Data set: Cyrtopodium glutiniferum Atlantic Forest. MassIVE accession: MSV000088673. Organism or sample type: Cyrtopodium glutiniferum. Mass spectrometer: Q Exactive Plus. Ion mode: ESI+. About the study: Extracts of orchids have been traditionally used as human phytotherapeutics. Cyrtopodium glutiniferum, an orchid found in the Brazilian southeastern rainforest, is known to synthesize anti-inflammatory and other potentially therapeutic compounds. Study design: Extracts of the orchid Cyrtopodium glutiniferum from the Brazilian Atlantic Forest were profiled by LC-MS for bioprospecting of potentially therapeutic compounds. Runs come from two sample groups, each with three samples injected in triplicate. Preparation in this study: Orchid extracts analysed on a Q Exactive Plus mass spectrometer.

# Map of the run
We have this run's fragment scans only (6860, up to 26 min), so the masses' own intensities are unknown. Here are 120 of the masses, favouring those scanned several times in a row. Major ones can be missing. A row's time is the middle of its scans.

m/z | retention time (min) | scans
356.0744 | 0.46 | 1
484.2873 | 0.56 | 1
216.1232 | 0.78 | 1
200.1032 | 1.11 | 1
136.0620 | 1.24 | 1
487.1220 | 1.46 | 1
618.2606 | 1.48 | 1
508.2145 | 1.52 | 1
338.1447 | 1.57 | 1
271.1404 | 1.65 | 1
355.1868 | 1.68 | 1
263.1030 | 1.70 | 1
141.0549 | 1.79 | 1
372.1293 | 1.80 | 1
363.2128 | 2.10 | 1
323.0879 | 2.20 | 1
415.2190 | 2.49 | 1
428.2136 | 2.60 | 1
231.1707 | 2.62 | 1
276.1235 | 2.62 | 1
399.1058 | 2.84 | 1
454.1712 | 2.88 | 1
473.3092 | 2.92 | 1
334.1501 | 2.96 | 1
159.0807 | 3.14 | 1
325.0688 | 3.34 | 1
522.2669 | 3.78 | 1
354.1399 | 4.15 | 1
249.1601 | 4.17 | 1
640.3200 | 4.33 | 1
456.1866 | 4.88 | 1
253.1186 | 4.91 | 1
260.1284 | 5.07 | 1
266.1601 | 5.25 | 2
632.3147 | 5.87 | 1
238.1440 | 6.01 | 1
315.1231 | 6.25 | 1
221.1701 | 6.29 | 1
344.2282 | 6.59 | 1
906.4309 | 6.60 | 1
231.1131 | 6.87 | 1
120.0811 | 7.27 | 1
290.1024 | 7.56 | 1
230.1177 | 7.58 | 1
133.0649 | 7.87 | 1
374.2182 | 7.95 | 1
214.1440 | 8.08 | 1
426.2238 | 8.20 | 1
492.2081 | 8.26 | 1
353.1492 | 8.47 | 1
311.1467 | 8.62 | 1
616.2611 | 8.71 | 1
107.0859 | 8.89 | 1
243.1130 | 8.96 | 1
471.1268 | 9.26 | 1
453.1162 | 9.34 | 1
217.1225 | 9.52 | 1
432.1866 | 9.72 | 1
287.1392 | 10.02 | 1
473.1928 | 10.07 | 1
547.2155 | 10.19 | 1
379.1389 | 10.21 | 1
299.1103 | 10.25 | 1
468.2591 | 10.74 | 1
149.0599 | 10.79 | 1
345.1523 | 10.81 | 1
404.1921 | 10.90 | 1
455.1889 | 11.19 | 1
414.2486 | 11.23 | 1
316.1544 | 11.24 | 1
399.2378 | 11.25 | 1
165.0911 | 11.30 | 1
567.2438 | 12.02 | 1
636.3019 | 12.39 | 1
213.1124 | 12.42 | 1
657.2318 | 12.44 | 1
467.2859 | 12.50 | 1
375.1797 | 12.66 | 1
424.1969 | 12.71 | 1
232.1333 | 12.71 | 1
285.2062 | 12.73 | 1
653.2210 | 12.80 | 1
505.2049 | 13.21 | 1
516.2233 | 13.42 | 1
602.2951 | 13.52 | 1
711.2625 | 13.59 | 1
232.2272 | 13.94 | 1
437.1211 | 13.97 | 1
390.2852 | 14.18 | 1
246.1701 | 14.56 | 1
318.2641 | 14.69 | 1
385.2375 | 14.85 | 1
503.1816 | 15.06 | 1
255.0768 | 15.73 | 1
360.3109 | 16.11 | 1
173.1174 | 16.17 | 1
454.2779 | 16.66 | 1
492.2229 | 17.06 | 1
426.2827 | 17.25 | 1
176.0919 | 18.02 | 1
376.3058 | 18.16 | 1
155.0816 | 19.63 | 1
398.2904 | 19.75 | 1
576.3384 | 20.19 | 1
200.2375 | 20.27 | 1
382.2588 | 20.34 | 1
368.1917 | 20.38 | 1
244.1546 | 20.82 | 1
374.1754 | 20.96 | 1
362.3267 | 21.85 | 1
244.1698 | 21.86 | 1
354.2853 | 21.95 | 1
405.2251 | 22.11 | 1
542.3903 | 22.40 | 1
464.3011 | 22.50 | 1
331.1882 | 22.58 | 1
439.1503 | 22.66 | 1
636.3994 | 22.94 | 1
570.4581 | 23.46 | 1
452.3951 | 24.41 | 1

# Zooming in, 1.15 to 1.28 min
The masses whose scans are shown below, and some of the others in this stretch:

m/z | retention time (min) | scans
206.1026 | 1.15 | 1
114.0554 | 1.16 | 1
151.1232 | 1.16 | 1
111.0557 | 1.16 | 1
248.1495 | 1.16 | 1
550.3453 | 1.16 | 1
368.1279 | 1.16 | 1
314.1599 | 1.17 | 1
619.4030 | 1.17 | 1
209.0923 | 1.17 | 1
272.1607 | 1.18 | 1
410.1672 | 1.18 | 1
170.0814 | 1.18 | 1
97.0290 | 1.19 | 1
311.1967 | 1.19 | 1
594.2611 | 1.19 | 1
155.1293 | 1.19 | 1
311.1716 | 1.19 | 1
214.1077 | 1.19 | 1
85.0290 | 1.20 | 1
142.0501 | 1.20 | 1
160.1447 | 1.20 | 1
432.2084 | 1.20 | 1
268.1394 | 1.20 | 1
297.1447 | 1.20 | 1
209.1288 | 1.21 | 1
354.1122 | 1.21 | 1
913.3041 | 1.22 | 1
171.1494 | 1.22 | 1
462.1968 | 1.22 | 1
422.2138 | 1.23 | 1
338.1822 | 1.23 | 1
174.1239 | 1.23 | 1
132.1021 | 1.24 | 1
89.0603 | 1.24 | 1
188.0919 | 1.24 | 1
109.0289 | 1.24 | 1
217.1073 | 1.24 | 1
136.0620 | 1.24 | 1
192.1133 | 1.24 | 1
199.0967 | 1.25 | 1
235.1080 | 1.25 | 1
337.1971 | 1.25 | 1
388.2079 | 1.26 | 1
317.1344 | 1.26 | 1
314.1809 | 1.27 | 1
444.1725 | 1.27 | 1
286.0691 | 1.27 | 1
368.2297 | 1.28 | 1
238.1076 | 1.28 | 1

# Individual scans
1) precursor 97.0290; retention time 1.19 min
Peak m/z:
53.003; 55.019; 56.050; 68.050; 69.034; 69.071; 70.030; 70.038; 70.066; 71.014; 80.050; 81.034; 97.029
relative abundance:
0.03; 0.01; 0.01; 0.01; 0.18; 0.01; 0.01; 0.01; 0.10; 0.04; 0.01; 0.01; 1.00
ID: Mass differences fit CO to 69.034. Low-mass fragments fit 81.034 C5H5O+, 71.014 C3H3O2+.

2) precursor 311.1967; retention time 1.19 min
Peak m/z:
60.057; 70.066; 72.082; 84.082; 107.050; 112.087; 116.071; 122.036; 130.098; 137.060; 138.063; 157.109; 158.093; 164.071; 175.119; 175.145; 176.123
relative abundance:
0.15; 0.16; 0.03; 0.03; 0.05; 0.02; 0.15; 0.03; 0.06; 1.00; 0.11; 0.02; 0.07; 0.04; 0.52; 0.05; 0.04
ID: Low-mass fragments fit 130.098 C5H12N3O+, 116.071 C5H10NO2+, 70.066 C4H8N+.

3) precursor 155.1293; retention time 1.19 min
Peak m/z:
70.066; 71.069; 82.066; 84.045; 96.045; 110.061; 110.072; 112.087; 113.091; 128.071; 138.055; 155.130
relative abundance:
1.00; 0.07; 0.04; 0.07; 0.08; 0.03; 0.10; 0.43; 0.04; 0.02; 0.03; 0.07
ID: Ion C7H15N4+, likely [M+H]+ of C7H14N4; structure open. Confidence 0.88.
Fragment ions:
  155.130 = precursor
  112.087 = C5H10N3+
  110.072 = C5H8N3+
  70.066 = C4H8N+

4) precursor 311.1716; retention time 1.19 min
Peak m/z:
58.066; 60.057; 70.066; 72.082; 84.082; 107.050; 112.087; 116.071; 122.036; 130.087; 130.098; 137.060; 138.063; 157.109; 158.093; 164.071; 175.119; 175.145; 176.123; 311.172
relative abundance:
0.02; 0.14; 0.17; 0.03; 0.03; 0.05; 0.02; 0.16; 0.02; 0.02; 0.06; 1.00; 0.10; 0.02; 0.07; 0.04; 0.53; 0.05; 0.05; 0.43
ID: Ion C14H23N4O4+, likely [M+H]+ of C14H22N4O4; structure open. Confidence 0.84. Likely class: Carboxylic acids and derivatives.
Chance of each structure for C14H22N4O4 [M+H]+:
  COc1cc(CNC(CCCNC(=N)N)C(=O)O)ccc1O 0.33
  COc1cc(CNC(=N)NCCCC(N)C(=O)O)ccc1O 0.09
  none of these 0.58
Fragment ions:
  311.172 = precursor
  175.145 = C8H19N2O2+
  175.119 = C6H15N4O2+
  164.071 = C9H10NO2+
  158.093 = C6H12N3O2+
  137.060 = C8H9O2+
  130.098 = C5H12N3O+
  116.071 = C5H10NO2+
  107.050 = C7H7O+
  70.066 = C4H8N+

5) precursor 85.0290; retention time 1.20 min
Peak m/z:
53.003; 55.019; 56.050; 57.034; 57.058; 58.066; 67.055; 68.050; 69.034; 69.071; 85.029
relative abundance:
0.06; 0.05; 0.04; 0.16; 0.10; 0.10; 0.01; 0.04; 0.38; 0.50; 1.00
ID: Mass differences fit CO to 57.034, CH4O to 53.003. Low-mass fragments fit 69.034 C4H5O+.

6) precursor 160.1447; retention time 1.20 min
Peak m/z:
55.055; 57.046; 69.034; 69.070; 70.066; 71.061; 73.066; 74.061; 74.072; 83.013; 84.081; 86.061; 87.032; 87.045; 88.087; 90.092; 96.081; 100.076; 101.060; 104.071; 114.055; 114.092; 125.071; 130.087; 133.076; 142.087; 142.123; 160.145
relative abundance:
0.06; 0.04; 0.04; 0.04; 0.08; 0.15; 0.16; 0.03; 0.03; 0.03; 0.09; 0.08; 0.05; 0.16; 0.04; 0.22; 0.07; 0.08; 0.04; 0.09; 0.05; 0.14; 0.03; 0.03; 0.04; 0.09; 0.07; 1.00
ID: Ion C7H18N3O+, likely [M+H]+ of C7H17N3O; structure open. Confidence 0.79.
Chance of each structure for C7H17N3O [M+H]+:
  1-(4-hydroxybutyl)-2,3-dimethylguanidine, CN=C(NC)NCCCCO 0.14
  none of these 0.86
Fragment ions:
  160.145 = precursor
  114.092 = C6H12NO+
  100.076 = C5H10NO+
  96.081 = C6H10N+
  90.092 = C4H12NO+
  88.087 = C3H10N3+
  86.061 = C4H8NO+
  84.081 = C5H10N+
  74.061 = C3H8NO+
  73.066 = C4H9O+
  71.061 = C3H7N2+
  70.066 = C4H8N+
  69.070 = C5H9+
  69.034 = C4H5O+
  57.046 = C2H5N2+
  55.055 = C4H7+

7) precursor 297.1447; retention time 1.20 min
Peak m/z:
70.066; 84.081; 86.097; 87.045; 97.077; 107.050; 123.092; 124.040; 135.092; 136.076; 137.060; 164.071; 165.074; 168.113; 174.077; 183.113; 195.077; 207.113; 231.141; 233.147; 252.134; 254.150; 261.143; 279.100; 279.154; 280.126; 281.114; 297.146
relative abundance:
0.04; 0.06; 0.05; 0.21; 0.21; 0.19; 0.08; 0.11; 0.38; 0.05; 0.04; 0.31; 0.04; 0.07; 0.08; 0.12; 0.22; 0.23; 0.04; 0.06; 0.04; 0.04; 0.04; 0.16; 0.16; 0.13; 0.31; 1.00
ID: Tentative composition C14H21N2O5+. This spectrum alone may not be enough to confirm it. Confidence 0.66.
Fragment ions:
  297.146 = precursor
  281.114 = C13H17N2O5+
  207.113 = C11H15N2O2+
  195.077 = C9H11N2O3+
  183.113 = C9H15N2O2+
  174.077 = C7H12NO4+
  164.071 = C9H10NO2+
  137.060 = C8H9O2+
  136.076 = C8H10NO+
  135.092 = C8H11N2+
  124.040 = C6H6NO2+
  123.092 = C7H11N2+
  107.050 = C7H7O+
  97.077 = C5H9N2+
  87.045 = C4H7O2+
  86.097 = C5H12N+
  84.081 = C5H10N+
  70.066 = C4H8N+

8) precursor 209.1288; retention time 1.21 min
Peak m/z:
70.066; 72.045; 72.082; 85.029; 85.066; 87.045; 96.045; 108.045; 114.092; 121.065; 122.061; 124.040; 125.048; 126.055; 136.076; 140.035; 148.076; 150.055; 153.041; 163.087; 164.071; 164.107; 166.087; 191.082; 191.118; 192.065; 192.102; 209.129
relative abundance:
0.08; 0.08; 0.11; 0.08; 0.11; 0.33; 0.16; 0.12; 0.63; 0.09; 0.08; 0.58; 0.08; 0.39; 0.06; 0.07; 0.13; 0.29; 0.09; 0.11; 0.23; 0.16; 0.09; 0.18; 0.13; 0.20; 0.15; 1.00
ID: The ion is C11H17N2O2+. Confidence 0.96.
Fragment ions:
  209.129 = precursor
  192.102 = C11H14NO2+
  191.118 = C11H15N2O+
  166.087 = C9H12NO2+
  164.107 = C10H14NO+
  164.071 = C9H10NO2+
  163.087 = C9H11N2O+
  150.055 = C8H8NO2+
  148.076 = C9H10NO+
  136.076 = C8H10NO+
  126.055 = C6H8NO2+
  125.048 = C6H7NO2+•
  124.040 = C6H6NO2+
  122.061 = C7H8NO+
  121.065 = C8H9O+
  114.092 = C6H12NO+
  108.045 = C6H6NO+
  96.045 = C5H6NO+
  87.045 = C4H7O2+
  85.066 = C5H9O+
  85.029 = C4H5O2+
  72.082 = C4H10N+
  72.045 = C3H6NO+
  70.066 = C4H8N+

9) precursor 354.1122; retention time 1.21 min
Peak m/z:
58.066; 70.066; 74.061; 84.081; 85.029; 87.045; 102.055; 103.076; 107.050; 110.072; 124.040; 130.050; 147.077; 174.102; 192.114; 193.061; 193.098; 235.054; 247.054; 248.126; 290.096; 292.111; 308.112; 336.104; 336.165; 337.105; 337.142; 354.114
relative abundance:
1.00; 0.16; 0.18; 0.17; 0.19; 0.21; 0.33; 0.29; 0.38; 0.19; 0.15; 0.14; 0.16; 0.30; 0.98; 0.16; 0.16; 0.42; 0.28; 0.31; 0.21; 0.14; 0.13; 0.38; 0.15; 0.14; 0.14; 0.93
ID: Mass differences fit H2O to 336.104. Low-mass fragments fit 147.077 C5H11N2O3+, 130.050 C5H8NO3+, 124.040 C6H6NO2+, 110.072 C5H8N3+, 107.050 C7H7O+, 103.076 C5H11O2+, 102.055 C4H8NO2+, 87.045 C4H7O2+, 85.029 C4H5O2+, 84.081 C5H10N+, 74.061 C3H8NO+, 70.066 C4H8N+.

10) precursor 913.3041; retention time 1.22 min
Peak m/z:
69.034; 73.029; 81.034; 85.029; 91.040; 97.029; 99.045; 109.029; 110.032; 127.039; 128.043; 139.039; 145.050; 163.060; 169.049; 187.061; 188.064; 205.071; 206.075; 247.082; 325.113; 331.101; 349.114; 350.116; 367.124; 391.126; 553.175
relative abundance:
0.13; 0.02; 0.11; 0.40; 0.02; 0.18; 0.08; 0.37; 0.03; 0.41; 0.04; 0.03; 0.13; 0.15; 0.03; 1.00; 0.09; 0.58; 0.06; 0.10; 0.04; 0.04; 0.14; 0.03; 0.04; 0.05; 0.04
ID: Ion C34H57O28+, likely [M+H]+ of C34H56O28; structure open. Confidence 0.82.
Fragment ions:
  391.126 = C16H23O11+
  367.124 = C14H23O11+
  349.114 = C14H21O10+
  247.082 = C10H15O7+
  205.071 = C8H13O6+
  187.061 = C8H11O5+
  163.060 = C6H11O5+
  145.050 = C6H9O4+
  127.039 = C6H7O3+
  109.029 = C6H5O2+
  99.045 = C5H7O2+
  97.029 = C5H5O2+
  85.029 = C4H5O2+
  81.034 = C5H5O+
  69.034 = C4H5O+

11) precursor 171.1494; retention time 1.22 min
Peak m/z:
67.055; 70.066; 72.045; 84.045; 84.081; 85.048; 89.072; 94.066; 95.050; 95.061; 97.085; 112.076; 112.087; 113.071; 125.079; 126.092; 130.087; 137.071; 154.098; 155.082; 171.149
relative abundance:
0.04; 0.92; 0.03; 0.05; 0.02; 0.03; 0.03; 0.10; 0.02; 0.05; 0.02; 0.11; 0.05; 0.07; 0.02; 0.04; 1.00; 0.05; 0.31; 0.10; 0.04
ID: Tentative composition C9H19N2O+. Some main peaks are unassigned, so the spectrum may be mixed.

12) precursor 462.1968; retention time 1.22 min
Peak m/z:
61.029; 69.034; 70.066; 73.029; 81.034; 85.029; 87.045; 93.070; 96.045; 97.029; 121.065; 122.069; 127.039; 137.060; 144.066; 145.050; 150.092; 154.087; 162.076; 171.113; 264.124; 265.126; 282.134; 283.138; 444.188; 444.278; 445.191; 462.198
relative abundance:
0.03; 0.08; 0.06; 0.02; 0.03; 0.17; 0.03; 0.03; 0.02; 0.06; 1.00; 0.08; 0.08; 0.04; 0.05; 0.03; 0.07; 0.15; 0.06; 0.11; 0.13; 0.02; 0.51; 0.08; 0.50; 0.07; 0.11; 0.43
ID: The ion is C20H32NO11+. Confidence 1.00.
Fragment ions:
  462.198 = precursor
  444.188 = C20H30NO10+
  282.134 = C14H20NO5+
  264.124 = C14H18NO4+
  162.076 = C6H12NO4+
  154.087 = C8H12NO2+
  150.092 = C9H12NO+
  144.066 = C6H10NO3+
  137.060 = C8H9O2+
  127.039 = C6H7O3+
  121.065 = C8H9O+
  97.029 = C5H5O2+
  85.029 = C4H5O2+
  70.066 = C4H8N+
  69.034 = C4H5O+

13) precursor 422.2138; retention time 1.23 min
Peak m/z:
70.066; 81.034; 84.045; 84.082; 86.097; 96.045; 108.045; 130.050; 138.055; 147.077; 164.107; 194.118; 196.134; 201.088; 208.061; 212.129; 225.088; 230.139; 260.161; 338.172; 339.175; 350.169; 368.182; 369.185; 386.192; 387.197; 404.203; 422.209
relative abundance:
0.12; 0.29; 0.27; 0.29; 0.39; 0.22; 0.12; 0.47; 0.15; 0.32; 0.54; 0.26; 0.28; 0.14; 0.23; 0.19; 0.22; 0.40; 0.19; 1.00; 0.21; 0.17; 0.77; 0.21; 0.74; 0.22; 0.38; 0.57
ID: Mass differences fit 3 H2O to 368.182, C6H10O5 to 260.161. Low-mass fragments fit 164.107 C10H14NO+, 147.077 C5H11N2O3+, 130.050 C5H8NO3+, 108.045 C6H6NO+, 96.045 C5H6NO+, 86.097 C5H12N+, 84.082 C5H10N+, 84.045 C4H6NO+, 81.034 C5H5O+, 70.066 C4H8N+.

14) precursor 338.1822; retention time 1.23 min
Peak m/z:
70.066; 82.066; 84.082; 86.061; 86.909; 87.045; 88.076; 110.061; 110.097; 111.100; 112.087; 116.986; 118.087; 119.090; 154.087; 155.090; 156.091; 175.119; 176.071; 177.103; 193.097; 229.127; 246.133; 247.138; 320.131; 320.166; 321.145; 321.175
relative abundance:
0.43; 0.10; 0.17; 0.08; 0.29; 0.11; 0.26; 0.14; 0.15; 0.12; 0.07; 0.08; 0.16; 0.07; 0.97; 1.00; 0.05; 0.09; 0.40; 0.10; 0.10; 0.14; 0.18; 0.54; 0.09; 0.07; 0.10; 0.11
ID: Ion C15H24N5O4+, likely [M+H]+ of C15H23N5O4; structure open. This scan alone may not settle the call. Confidence 0.73.
Chance of each structure for C15H23N5O4 [M+H]+:
  Arginyltyrosine, N=C(N)NCCCC(N)C(=O)NC(Cc1ccc(O)cc1)C(=O)O 0.07
  Kyotorphin, N=C(N)NCCCC(NC(=O)C(N)Cc1ccc(O)cc1)C(=O)O 0.07
  none of these 0.86
Fragment ions:
  193.097 = C10H13N2O2+
  177.103 = C10H13N2O+
  176.071 = C10H10NO2+
  175.119 = C6H15N4O2+
  154.087 = C8H12NO2+
  118.087 = C5H12NO2+
  112.087 = C5H10N3+
  110.097 = C7H12N+
  110.061 = C6H8NO+
  88.076 = C4H10NO+
  87.045 = C4H7O2+
  86.061 = C4H8NO+
  84.082 = C5H10N+
  82.066 = C5H8N+
  70.066 = C4H8N+

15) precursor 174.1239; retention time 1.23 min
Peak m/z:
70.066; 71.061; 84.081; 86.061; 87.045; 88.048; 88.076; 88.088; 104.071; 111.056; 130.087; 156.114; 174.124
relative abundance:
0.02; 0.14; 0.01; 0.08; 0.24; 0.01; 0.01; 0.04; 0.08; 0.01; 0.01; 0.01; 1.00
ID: Ion C7H16N3O2+, likely [M+H]+ of C7H15N3O2; structure open. Confidence 0.92.
Chance of each structure for C7H15N3O2 [M+H]+:
  4-[[amino(dimethylamino)methylidene]amino]butanoic acid, CN(C)C(N)=NCCCC(=O)O 0.14
  none of these 0.86
Fragment ions:
  174.124 = precursor
  104.071 = C4H10NO2+
  88.088 = C3H10N3+
  87.045 = C4H7O2+
  86.061 = C4H8NO+
  71.061 = C3H7N2+
  70.066 = C4H8N+

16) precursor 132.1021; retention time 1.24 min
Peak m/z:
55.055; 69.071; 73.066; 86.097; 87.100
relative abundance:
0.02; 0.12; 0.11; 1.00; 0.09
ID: Tentatively Leucine, CC(C)CC(N)C(=O)O or a related isomer (C6H13NO2, [M+H]+). Confidence 0.51. Likely class: Carboxylic acids and derivatives.
Fragment ions:
  86.097 = C5H12N+
  73.066 = C4H9O+
  69.071 = C5H9+

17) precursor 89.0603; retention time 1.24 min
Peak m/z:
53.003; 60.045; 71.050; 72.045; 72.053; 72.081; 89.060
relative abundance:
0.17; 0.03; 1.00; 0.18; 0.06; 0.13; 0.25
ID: Mass differences fit H2O to 71.050.

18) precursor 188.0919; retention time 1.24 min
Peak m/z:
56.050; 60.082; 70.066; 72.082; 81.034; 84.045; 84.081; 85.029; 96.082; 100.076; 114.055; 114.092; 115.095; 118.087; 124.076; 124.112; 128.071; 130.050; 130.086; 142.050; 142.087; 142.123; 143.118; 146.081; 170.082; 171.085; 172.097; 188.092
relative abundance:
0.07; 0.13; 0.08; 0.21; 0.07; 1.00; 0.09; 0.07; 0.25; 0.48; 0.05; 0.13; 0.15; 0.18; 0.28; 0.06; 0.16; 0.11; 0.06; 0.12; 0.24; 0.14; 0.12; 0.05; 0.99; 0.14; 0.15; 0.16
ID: The ion is C8H14NO4+. Confidence 1.00.
Fragment ions:
  188.092 = precursor
  170.082 = C8H12NO3+
  146.081 = C6H12NO3+
  142.087 = C7H12NO2+
  142.050 = C6H8NO3+
  130.086 = C6H12NO2+
  130.050 = C5H8NO3+
  128.071 = C6H10NO2+
  124.076 = C7H10NO+
  118.087 = C5H12NO2+
  114.092 = C6H12NO+
  114.055 = C5H8NO2+
  100.076 = C5H10NO+
  96.082 = C6H10N+
  85.029 = C4H5O2+
  84.081 = C5H10N+
  84.045 = C4H6NO+
  81.034 = C5H5O+
  72.082 = C4H10N+
  70.066 = C4H8N+
  60.082 = C3H10N+
  56.050 = C3H6N+

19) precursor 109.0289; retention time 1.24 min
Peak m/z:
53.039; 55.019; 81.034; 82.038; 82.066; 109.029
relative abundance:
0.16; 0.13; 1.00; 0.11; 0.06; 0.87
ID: The ion is C6H5O2+. Confidence 1.00.
Chance of each structure:
  1,4-benzoquinone, O=C1C=CC(=O)C=C1 as [M+H]+ 0.27
  5-Hydroxymethyl-2-furancarboxaldehyde, O=Cc1ccc(CO)o1 as [M+H-H2O]+ 0.10
  1,2-Benzoquinone, O=C1C=CC=CC1=O as [M+H]+ 0.06
  none of these 0.57
Fragment ions:
  109.029 = precursor
  81.034 = C5H5O+
  55.019 = C3H3O+
  53.039 = C4H5+

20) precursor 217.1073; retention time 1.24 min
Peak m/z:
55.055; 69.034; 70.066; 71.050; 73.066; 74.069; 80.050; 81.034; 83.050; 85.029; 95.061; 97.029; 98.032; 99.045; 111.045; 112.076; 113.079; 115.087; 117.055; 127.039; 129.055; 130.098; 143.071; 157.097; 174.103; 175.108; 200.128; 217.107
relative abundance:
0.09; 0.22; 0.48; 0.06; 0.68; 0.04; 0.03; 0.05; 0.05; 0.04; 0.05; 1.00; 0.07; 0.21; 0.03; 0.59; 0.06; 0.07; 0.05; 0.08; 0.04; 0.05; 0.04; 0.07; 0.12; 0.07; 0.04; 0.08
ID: Mass differences fit HNCO to 174.103. Low-mass fragments fit 174.103 C10H12N3+, 157.097 C7H13N2O2+, 127.039 C6H7O3+, 117.055 C5H9O3+, 115.087 C5H11N2O+, 112.076 C6H10NO+, 99.045 C5H7O2+, 97.029 C5H5O2+, 95.061 C5H7N2+, 81.034 C5H5O+, 73.066 C4H9O+, 71.050 C4H7O+, 70.066 C4H8N+.

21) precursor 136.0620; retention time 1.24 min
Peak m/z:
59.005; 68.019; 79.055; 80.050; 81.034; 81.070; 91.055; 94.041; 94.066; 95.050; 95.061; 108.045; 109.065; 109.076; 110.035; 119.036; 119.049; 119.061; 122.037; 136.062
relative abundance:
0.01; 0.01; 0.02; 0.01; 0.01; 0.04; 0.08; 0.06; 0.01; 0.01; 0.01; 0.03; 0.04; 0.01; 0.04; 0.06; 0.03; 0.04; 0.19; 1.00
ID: The ion is C5H6N5+.

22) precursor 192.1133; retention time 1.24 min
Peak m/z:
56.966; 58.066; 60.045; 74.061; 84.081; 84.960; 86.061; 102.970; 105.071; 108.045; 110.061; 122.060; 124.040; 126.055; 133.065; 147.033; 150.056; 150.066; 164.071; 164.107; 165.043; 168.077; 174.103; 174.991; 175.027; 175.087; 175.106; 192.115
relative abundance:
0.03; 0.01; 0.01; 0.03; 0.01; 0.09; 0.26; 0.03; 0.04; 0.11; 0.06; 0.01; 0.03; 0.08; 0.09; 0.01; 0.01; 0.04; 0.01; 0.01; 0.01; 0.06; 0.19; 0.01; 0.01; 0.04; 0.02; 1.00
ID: Tentative composition C10H14N3O+. Confidence 0.86.
Fragment ions:
  192.115 = precursor
  175.087 = C10H11N2O+
  174.103 = C10H12N3+
  150.066 = C7H8N3O+
  133.065 = C9H9O+
  110.061 = C6H8NO+
  108.045 = C6H6NO+
  105.071 = C8H9+
  86.061 = C4H8NO+
  84.081 = C5H10N+
  74.061 = C3H8NO+

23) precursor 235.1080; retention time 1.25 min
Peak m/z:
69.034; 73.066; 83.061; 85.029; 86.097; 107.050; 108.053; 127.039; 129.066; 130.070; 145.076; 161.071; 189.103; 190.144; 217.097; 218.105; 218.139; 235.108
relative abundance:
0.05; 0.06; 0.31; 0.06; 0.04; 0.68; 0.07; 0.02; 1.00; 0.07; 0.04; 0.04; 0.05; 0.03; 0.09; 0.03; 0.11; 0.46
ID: Ion C12H15N2O3+, likely [M+H]+ of C12H14N2O3; structure open. Confidence 0.77. Likely class: Carboxylic acids and derivatives.
Fragment ions:
  235.108 = precursor
  217.097 = C12H13N2O2+
  189.103 = C11H13N2O+
  129.066 = C5H9N2O2+
  107.050 = C7H7O+
  85.029 = C4H5O2+
  83.061 = C4H7N2+
  73.066 = C4H9O+
  69.034 = C4H5O+

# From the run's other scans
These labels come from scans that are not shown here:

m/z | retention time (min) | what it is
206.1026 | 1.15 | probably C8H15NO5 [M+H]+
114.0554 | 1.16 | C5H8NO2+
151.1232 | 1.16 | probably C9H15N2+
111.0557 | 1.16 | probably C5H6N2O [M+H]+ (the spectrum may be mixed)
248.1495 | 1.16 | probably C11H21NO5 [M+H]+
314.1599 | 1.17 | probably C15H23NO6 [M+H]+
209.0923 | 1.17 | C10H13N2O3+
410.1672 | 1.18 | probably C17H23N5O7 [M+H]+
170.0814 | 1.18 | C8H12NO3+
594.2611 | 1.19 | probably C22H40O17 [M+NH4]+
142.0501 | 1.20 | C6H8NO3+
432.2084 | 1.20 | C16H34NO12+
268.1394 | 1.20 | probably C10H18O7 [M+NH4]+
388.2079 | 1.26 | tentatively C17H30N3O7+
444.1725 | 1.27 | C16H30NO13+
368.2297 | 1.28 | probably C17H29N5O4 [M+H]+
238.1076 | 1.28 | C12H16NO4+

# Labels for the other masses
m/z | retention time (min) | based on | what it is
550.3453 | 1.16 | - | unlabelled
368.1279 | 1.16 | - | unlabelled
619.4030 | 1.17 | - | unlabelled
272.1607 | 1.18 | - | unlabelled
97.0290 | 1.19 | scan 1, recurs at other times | unlabelled (perhaps background, or a peak's tail)
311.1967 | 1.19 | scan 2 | unlabelled
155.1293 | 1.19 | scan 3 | probably C7H14N4 [M+H]+
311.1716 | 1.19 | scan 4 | probably C14H22N4O4 [M+H]+
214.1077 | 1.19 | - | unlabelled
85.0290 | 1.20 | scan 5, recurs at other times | unlabelled (perhaps background, or a peak's tail)
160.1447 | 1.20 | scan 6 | probably C7H17N3O [M+H]+
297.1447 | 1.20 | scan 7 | tentatively C14H21N2O5+
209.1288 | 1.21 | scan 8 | C11H17N2O2+
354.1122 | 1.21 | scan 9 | unlabelled
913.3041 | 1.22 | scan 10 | probably C34H56O28 [M+H]+
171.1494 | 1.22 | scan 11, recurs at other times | tentatively C9H19N2O+ (the spectrum may be mixed) (perhaps background, or a peak's tail)
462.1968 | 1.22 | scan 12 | C20H32NO11+
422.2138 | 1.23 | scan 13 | unlabelled
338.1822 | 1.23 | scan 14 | probably C15H23N5O4 [M+H]+
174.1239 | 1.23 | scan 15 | probably C7H15N3O2 [M+H]+
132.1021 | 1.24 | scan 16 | tentatively Leucine or an isomer, C6H13NO2 [M+H]+
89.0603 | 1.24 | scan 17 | unlabelled
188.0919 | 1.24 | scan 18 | C8H14NO4+
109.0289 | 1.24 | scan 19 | C6H5O2+
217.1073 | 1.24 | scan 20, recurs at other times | unlabelled (perhaps background, or a peak's tail)
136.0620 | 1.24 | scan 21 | probably C5H6N5+
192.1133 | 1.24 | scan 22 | tentatively C10H14N3O+
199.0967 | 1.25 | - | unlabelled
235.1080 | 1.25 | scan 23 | probably C12H14N2O3 [M+H]+
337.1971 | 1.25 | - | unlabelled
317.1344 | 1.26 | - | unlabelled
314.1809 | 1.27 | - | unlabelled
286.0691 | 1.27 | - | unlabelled